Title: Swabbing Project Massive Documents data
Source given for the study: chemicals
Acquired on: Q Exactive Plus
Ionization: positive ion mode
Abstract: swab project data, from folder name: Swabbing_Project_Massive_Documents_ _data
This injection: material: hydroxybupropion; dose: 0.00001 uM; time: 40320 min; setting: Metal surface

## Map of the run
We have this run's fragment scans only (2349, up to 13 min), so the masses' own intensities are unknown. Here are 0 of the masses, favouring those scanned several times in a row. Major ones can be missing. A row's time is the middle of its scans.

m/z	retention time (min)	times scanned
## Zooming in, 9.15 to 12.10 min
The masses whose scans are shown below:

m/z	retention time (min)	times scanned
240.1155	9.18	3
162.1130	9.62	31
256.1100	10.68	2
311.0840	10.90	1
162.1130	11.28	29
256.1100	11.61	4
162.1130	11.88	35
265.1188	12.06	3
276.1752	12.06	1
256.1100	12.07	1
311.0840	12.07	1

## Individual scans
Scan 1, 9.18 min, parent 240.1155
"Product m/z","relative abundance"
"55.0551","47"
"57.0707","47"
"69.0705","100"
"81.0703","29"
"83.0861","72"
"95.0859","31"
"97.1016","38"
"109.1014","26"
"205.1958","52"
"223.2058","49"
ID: Best ion formula, uncertain: C13H19ClNO+. Estimated probability 0.53.
Assigned peaks:
  109.1014 C8H13+ (loss of C5H6ClNO)
  97.1016 C7H13+ (loss of C6H6ClNO)
  95.0859 C7H11+ (loss of C6H8ClNO)
  83.0861 C6H11+ (loss of C7H8ClNO)
  81.0703 C6H9+ (loss of C7H10ClNO)
  69.0705 C5H9+ (loss of C8H10ClNO)
  57.0707 C4H9+ (loss of C9H10ClNO)
  55.0551 C4H7+ (loss of C9H12ClNO)

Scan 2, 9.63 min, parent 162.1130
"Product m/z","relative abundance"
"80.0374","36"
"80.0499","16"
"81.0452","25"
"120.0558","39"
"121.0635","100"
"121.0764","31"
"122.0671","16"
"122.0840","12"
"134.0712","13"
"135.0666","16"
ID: The ion is C7H16NO3+. A better scan would help confirm this. Much of the strong signal is not assigned to this ion.

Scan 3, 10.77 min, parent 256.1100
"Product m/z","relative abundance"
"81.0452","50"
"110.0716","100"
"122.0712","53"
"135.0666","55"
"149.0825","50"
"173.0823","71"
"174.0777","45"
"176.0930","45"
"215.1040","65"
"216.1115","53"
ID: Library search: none. No confident formula. By mass alone: 81.0452 C4H5N2+.

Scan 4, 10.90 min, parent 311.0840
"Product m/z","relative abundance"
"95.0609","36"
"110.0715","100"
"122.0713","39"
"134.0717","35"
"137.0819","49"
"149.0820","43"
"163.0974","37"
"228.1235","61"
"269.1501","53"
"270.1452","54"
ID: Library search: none. No confident formula. By mass alone: 95.0609 C5H7N2+.

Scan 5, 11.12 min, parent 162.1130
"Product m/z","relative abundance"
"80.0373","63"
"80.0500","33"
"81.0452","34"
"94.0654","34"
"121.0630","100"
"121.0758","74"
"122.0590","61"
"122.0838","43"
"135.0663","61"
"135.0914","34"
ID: The ion is C7H16NO3+. A better scan would help confirm this. Much of the strong signal is not assigned to this ion.

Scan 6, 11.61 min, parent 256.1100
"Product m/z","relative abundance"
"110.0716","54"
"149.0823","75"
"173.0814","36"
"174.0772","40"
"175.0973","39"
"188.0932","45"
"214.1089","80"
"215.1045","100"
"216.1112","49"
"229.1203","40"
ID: Reads as magnesium adduct ion (MgC18H16+). Estimated probability 0.51.

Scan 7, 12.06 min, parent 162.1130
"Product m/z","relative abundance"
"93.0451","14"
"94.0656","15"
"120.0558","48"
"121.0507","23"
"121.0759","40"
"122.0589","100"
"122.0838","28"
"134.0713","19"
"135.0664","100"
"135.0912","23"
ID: The ion is C7H16NO3+. A better scan would help confirm this.

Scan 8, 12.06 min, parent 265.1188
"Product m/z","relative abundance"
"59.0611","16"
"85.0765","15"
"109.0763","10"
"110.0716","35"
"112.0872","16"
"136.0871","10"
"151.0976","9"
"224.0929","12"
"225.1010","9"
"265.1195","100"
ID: Best ion formula, uncertain: C13H17N2O4+. A better scan would help confirm this. Estimated probability 0.85.
Assigned peaks:
  265.1195 C13H17N2O4+ (precursor)
  225.1010 C11H15NO4+•
  224.0929 C11H14NO4+ (loss of C2H3N)
  109.0763 C6H9N2+ (loss of C7H8O4)
  85.0765 C4H9N2+ (loss of C9H8O4)
  59.0611 C2H7N2+

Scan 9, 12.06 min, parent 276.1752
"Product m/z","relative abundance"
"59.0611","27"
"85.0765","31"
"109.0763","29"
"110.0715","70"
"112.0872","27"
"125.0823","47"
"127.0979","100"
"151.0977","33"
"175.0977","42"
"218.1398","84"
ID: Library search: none. No confident formula. By mass alone: 85.0765 C4H9N2+, 59.0611 C2H7N2+.

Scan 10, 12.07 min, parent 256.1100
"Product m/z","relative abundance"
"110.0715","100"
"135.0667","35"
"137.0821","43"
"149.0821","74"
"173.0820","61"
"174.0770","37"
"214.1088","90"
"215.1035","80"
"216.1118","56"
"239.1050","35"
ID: Reads as magnesium adduct ion (MgC18H16+). Estimated probability 0.51.

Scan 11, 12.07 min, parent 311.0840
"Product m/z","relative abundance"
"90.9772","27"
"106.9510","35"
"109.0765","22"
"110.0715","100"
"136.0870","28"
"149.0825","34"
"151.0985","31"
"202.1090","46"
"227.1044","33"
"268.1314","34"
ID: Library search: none. No confident formula. By mass alone: 109.0765 C6H9N2+.

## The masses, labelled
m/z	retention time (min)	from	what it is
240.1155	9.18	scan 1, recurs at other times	tentatively C13H19ClNO+ (perhaps background, or a peak's tail)
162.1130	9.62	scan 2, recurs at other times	probably C7H16NO3+ (the spectrum may be mixed) (perhaps background, or a peak's tail)
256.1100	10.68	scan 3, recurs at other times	unassigned (perhaps background, or a peak's tail)
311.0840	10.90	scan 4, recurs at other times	unassigned (perhaps background, or a peak's tail)
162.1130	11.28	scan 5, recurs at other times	probably C7H16NO3+ (the spectrum may be mixed) (perhaps background, or a peak's tail)
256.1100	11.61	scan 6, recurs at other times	probably a magnesium adduct ion (perhaps background, or a peak's tail)
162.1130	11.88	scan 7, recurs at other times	probably C7H16NO3+ (perhaps background, or a peak's tail)
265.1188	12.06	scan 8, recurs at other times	tentatively C13H17N2O4+ (perhaps background, or a peak's tail)
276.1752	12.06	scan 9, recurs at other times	unassigned (perhaps background, or a peak's tail)
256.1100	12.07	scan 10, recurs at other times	probably a magnesium adduct ion (perhaps background, or a peak's tail)
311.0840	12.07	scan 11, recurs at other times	unassigned (perhaps background, or a peak's tail)